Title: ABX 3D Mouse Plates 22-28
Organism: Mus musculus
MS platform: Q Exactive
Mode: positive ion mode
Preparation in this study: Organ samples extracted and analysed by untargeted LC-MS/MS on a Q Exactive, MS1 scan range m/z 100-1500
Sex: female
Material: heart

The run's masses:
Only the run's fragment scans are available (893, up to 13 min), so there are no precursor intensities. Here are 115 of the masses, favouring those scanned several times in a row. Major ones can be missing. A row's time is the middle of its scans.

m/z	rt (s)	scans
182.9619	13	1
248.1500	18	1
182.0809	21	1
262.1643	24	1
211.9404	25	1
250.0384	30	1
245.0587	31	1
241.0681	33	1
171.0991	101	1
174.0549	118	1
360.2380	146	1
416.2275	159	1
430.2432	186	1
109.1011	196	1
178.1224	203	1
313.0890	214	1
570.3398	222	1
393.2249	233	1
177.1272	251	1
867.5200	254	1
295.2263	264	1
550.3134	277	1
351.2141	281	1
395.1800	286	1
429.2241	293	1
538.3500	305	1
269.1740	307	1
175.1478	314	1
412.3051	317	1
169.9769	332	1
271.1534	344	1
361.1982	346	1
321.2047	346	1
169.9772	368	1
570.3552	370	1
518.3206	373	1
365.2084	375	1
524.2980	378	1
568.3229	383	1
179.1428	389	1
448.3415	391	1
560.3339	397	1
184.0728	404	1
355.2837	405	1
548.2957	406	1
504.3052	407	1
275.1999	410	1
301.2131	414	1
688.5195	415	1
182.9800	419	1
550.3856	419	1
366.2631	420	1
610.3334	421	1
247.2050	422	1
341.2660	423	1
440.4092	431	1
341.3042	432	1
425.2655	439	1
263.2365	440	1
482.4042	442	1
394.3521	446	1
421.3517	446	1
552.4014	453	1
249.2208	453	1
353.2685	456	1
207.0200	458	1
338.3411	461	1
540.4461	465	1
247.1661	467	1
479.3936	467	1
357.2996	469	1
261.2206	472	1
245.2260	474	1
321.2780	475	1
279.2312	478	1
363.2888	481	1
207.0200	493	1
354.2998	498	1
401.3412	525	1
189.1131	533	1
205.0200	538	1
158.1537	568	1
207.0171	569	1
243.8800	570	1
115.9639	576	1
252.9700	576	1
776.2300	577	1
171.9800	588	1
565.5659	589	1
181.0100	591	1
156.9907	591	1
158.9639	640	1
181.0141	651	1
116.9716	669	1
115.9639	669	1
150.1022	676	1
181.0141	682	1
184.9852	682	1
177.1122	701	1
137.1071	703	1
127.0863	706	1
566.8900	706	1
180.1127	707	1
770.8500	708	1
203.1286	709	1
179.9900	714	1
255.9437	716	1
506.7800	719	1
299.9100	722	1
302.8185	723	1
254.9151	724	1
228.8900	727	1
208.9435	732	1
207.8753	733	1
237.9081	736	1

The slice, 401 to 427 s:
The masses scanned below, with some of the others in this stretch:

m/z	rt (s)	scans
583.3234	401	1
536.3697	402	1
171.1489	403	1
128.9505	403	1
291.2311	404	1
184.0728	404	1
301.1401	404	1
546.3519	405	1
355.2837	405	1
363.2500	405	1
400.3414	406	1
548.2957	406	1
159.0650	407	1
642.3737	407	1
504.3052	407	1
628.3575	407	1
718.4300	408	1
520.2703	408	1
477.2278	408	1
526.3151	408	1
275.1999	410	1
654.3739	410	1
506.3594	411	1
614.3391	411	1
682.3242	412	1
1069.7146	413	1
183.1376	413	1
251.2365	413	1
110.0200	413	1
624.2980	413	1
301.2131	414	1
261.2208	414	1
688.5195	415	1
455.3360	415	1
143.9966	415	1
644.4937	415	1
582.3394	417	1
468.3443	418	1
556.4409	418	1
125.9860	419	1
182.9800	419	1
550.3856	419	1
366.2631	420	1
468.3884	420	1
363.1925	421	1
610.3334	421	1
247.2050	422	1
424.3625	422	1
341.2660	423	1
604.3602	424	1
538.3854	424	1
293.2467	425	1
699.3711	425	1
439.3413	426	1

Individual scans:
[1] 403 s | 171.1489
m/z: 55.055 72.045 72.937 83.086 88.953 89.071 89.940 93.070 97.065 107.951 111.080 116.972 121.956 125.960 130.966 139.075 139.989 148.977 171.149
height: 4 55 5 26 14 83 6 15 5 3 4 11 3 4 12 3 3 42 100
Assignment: [M+H]+ of C9H18N2O; best candidate, uncertain: 3-Cyclohexyl-1,1-dimethylurea, CN(C)C(=O)NC1CCCCC1.
Annotated peaks:
- 55.055 C4H7+ (C5H12N2O lost)
- 72.045 C3H6NO+ (C6H13N lost)
- 83.086 C6H11+ (C3H8N2O lost)
- 89.071 C3H9N2O+ (C6H10 lost)
- 93.070 C7H9+
- 97.065 C6H9O+ (C3H10N2 lost)
- 111.080 C7H11O+ (C2H8N2 lost)
- 171.149 C9H19N2O+ (precursor)
Chance of each structure for C9H18N2O [M+H]+:
- 3-Cyclohexyl-1,1-dimethylurea, CN(C)C(=O)NC1CCCCC1 (0.57)
- other (0.43)

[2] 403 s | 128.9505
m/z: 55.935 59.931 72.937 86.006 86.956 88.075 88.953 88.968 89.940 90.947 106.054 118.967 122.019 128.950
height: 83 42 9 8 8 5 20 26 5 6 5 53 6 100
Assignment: Reads as inorganic or metal-containing ion.

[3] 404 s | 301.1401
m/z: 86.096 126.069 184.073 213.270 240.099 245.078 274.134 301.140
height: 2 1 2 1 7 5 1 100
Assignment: Mass differences fit C4H8 to 245.078. Low-mass fragments fit 86.096 C5H12N+.

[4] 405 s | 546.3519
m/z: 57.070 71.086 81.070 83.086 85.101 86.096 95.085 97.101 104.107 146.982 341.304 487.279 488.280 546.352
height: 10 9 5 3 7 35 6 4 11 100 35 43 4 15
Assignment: Ion C26H54NNaO7P+, likely [M+Na]+ of C26H54NO7P; structure open.
Annotated peaks:
- 57.070 C4H9+
- 71.086 C5H11+
- 81.070 C6H9+
- 85.101 C6H13+
- 86.096 C5H12N+
- 95.085 C7H11+
- 97.101 C7H13+
- 104.107 C5H14NO+
- 146.982 C2H5NaO4P+
- 341.304 C21H41O3+
- 487.279 C23H45NaO7P+ (C3H9N lost)
- 546.352 C26H54NNaO7P+ (precursor)

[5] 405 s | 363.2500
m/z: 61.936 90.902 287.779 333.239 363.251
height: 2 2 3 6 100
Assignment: Ion C20H36NaO4+, likely [M+Na]+ of C20H36O4; structure open.

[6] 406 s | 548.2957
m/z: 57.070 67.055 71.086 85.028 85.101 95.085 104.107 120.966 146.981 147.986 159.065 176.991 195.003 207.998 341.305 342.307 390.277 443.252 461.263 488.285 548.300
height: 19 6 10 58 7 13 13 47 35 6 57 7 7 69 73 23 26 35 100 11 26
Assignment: Likely the lipid LPS 18:0 (C24H48NO9P, [M+Na]+).
Annotated peaks:
- 57.070 C4H9+
- 67.055 C5H7+
- 71.086 C5H11+
- 85.028 C4H5O2+
- 85.101 C6H13+
- 95.085 C7H11+
- 104.107 C5H14NO+
- 146.981 C2H5NaO4P+
- 159.065 C7H11O4+
- 176.991 C3H7NaO5P+
- 195.003 C3H9NaO6P+
- 207.998 C3H8NNaO6P+
- 341.305 C21H41O3+
- 390.277 C20H41NO4P+ (C4H7NaO5 lost)
- 443.252 C21H41NaO6P+ (C3H7NO3 lost)
- 461.263 C21H43NaO7P+ (C3H5NO2 lost)
- 548.300 C24H48NNaO9P+ (precursor)

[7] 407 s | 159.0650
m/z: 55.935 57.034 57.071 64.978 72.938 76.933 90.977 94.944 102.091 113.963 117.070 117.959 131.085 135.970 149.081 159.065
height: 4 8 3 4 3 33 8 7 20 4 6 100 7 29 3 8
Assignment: Best ion formula, uncertain: C7H11O4+. A better scan would help confirm this. Some main peaks are unassigned, so the spectrum may be mixed.

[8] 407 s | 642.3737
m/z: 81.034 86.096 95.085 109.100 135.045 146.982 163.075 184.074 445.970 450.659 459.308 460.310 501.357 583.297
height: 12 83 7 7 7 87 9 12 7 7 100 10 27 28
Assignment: Best ion formula, uncertain: C31H58NNaO9P+. Class: Glycerophospholipids.
Annotated peaks:
- 81.034 C5H5O+
- 86.096 C5H12N+
- 95.085 C7H11+
- 109.100 C8H13+
- 146.982 C2H5NaO4P+
- 163.075 C10H11O2+

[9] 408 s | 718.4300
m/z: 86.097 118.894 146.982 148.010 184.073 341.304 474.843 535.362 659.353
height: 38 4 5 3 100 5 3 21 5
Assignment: Formula candidates: C43H60NO8+ 0.30. Low-mass fragments fit 86.097 C5H12N+.

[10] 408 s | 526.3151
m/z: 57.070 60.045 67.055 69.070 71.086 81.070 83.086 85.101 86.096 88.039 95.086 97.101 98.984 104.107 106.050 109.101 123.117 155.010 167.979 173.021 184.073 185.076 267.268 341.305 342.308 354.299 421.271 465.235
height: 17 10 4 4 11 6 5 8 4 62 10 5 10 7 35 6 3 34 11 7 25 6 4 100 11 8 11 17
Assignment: Appears at about the same time as scan 6, and the two masses fit one molecule, C24H48NO9P, as [M+Na]+ there and [M+H]+ here. A weak lead: LPS 18:0, C24H48NO9P, [M+H]+.
Annotated peaks:
- 57.070 C4H9+
- 60.045 C2H6NO+
- 69.070 C5H9+
- 71.086 C5H11+
- 81.070 C6H9+
- 83.086 C6H11+
- 85.101 C6H13+
- 88.039 C3H6NO2+
- 95.086 C7H11+
- 97.101 C7H13+
- 98.984 H4O4P+
- 104.107 C5H14NO+
- 106.050 C3H8NO3+
- 109.101 C8H13+
- 155.010 C3H8O5P+
- 173.021 C3H10O6P+
- 184.073 C5H15NO4P+
- 267.268 C18H35O+
- 341.305 C21H41O3+ (C3H8NO6P lost)
- 354.299 C21H40NO3+ (C3H9O6P lost)
- 421.271 C21H42O6P+ (C3H7NO3 lost)

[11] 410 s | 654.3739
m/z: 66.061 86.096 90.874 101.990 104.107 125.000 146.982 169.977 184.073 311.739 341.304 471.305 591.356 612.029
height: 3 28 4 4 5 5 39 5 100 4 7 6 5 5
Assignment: Low-mass fragments fit 104.107 C5H14NO+, 86.096 C5H12N+.

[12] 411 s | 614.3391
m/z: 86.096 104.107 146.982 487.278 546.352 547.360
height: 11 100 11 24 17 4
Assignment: Low-mass fragments fit 104.107 C5H14NO+, 86.096 C5H12N+.

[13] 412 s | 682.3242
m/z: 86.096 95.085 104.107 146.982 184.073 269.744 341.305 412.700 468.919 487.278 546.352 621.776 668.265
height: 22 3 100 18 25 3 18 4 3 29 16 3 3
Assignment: Low-mass fragments fit 104.107 C5H14NO+, 86.096 C5H12N+.

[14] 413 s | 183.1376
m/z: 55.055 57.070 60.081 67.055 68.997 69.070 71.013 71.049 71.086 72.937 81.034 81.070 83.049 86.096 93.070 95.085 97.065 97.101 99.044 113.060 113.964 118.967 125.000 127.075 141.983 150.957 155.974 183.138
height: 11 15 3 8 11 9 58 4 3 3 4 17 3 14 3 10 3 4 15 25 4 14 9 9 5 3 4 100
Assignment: Mass differences fit C4H8 to 127.075. Low-mass fragments fit 127.075 C7H11O2+, 113.060 C6H9O2+, 99.044 C5H7O2+, 97.101 C7H13+, 95.085 C7H11+, 93.070 C7H9+, 81.070 C6H9+, 81.034 C5H5O+, 71.049 C4H7O+, 71.013 C3H3O2+, 69.070 C5H9+, 67.055 C5H7+, 60.081 C3H10N+, 57.070 C4H9+, 55.055 C4H7+.

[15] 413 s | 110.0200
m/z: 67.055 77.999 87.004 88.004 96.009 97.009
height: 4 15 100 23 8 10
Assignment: Reads as inorganic or metal-containing ion. A better scan would help confirm this.

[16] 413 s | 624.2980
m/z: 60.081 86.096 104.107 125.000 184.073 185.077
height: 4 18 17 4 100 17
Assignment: Low-mass fragments fit 104.107 C5H14NO+, 86.096 C5H12N+.

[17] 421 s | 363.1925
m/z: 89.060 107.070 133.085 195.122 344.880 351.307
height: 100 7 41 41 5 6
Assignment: Best ion formula, uncertain: C19H32KO4+. Another ion of the same compound would help confirm this.
Annotated peaks:
- 107.070 C4H11O3+

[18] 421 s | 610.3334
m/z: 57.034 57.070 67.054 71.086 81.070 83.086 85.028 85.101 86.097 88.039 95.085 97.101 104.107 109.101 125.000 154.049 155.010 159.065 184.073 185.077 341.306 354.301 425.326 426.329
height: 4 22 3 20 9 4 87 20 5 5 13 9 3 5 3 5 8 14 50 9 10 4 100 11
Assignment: A weak lead: PS 22:1;O, C28H52NO11P, [M+H]+.
Annotated peaks:
- 57.070 C4H9+
- 71.086 C5H11+
- 81.070 C6H9+
- 83.086 C6H11+
- 85.028 C4H5O2+
- 85.101 C6H13+
- 86.097 C5H12N+
- 88.039 C3H6NO2+
- 95.085 C7H11+
- 97.101 C7H13+
- 109.101 C8H13+
- 154.049 C7H8NO3+
- 155.010 C3H8O5P+
- 159.065 C7H11O4+
- 184.073 C5H15NO4P+
- 341.306 C21H41O3+
- 425.326 C25H45O5+ (C3H8NO6P lost)

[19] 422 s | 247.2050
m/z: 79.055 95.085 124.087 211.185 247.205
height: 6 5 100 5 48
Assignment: Best ion formula, uncertain: C17H27O+.

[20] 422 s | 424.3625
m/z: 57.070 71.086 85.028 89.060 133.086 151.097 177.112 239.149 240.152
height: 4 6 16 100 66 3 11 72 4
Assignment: [M+NH4]+ of C22H46O6; probably Laureth-5, CCCCCCCCCCCCOCCOCCOCCOCCOCCO or a near isomer.
Annotated peaks:
- 71.086 C5H11+
- 85.028 C4H5O2+
- 239.149 C10H23O6+ (C12H27N lost)
Chance of each structure for C22H46O6 [M+NH4]+:
- Laureth-5, CCCCCCCCCCCCOCCOCCOCCOCCOCCO (0.48)
- CCCCCCCCCCC(C)OCCOCCOCCOCCOCCO (0.17)
- CCCCCCCCCC(CC)OCCOCCOCCOCCOCCO (0.09)
- CCCCCCCC(CCCC)OCCOCCOCCOCCOCCO (0.04)
- other (0.22)

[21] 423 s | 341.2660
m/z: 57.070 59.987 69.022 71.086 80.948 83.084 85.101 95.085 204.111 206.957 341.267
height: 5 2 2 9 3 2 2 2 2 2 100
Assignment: [M+Na]+ of C18H38O4; probably Triethylene Glycol Monododecyl Ether, CCCCCCCCCCCCOCCOCCOCCO or a near isomer. Class: Organooxygen compounds. Another ion of the same compound would help confirm this.
Annotated peaks:
- 57.070 C4H9+
- 71.086 C5H11+
- 85.101 C6H13+
- 95.085 C7H11+
- 341.267 C18H38NaO4+ (precursor)

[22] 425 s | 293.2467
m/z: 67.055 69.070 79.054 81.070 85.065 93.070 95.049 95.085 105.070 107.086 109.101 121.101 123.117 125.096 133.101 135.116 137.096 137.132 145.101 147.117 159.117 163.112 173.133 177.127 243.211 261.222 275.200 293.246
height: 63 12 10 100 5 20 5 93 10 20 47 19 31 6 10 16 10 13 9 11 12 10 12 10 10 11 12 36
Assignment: A weak lead: FA 18:3 methyl ester, C19H32O2, [M+H]+.
Annotated peaks:
- 67.055 C5H7+
- 69.070 C5H9+
- 79.054 C6H7+
- 81.070 C6H9+
- 85.065 C5H9O+
- 93.070 C7H9+
- 95.049 C6H7O+ (C13H26O lost)
- 95.085 C7H11+ (C12H22O2 lost)
- 105.070 C8H9+ (C11H24O2 lost)
- 107.086 C8H11+ (C11H22O2 lost)
- 109.101 C8H13+ (C11H20O2 lost)
- 121.101 C9H13+ (C10H20O2 lost)
- 123.117 C9H15+ (C10H18O2 lost)
- 125.096 C8H13O+ (C11H20O lost)
- 133.101 C10H13+ (C9H20O2 lost)
- 135.116 C10H15+ (C9H18O2 lost)
- 137.096 C9H13O+ (C10H20O lost)
- 137.132 C10H17+ (C9H16O2 lost)
- 145.101 C11H13+
- 147.117 C11H15+ (C8H18O2 lost)
- 159.117 C12H15+
- 163.112 C11H15O+ (C8H18O lost)
- 177.127 C12H17O+ (C7H16O lost)
- 243.211 C18H27+
- 261.222 C18H29O+ (CH4O lost)
- 293.246 C19H33O2+ (precursor)

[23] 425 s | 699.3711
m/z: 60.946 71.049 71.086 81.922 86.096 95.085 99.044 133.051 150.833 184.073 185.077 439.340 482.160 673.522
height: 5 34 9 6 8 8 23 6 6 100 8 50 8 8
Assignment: Low-mass fragments fit 133.051 C6H5N4+, 99.044 C5H7O2+, 95.085 C7H11+, 86.096 C5H12N+, 71.086 C5H11+, 71.049 C4H7O+.

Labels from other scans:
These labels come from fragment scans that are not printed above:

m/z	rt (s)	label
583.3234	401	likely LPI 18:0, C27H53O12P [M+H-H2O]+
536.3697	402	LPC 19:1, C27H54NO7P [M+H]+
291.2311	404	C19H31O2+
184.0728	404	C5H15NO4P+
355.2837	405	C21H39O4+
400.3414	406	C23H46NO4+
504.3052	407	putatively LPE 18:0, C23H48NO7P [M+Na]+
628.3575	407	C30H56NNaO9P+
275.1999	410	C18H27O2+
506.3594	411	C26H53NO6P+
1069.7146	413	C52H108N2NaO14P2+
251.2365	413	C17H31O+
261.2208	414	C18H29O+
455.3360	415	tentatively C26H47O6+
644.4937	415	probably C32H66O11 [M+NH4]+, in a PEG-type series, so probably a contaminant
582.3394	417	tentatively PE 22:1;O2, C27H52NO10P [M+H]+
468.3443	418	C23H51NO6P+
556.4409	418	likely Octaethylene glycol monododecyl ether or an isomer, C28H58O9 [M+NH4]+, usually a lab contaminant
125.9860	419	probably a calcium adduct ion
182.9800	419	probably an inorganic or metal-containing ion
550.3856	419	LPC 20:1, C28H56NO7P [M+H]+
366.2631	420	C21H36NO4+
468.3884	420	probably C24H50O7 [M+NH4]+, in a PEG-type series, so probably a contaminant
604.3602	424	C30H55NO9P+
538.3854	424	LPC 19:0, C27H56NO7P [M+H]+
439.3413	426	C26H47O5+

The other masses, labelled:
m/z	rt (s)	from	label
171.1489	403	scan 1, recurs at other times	tentatively 3-Cyclohexyl-1,1-dimethylurea, C9H18N2O [M+H]+ (perhaps background, or a peak's tail)
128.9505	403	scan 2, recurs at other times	probably an inorganic or metal-containing ion (perhaps background, or a peak's tail)
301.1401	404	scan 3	no label
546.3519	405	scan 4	probably C26H54NO7P [M+Na]+
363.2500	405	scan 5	probably C20H36O4 [M+Na]+
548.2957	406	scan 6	likely LPS 18:0, C24H48NO9P [M+Na]+
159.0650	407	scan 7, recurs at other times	tentatively C7H11O4+ (the spectrum may be mixed) (perhaps background, or a peak's tail)
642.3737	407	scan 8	tentatively C31H58NNaO9P+
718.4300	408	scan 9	no label
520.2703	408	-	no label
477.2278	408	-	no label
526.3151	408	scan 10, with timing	probably [M+H]+ of the molecule that gives 548.2957 (likely LPS 18:0)
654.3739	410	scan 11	no label
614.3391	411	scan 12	no label
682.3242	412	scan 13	no label
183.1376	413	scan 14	no label
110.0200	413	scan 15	probably an inorganic or metal-containing ion
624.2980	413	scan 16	no label
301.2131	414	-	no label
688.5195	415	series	likely a PEG-type polymer or detergent, one of a series 44.026 Da apart in neutral mass
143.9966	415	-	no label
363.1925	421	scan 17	tentatively C19H32KO4+
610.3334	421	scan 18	tentatively PS 22:1;O, C28H52NO11P [M+H]+
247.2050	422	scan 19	tentatively C17H27O+
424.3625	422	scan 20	likely Laureth-5 or an isomer, C22H46O6 [M+NH4]+, usually a lab contaminant
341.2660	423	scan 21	likely Triethylene Glycol Monododecyl Ether or an isomer, C18H38O4 [M+Na]+, usually a lab contaminant
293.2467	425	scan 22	tentatively FA 18:3 methyl ester, C19H32O2 [M+H]+
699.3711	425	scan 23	no label

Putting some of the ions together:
- At 406 s, 2 masses probably come from one molecule, likely LPS 18:0 (C24H48NO9P): 548.2957 [M+Na]+ and 526.3151 [M+H]+.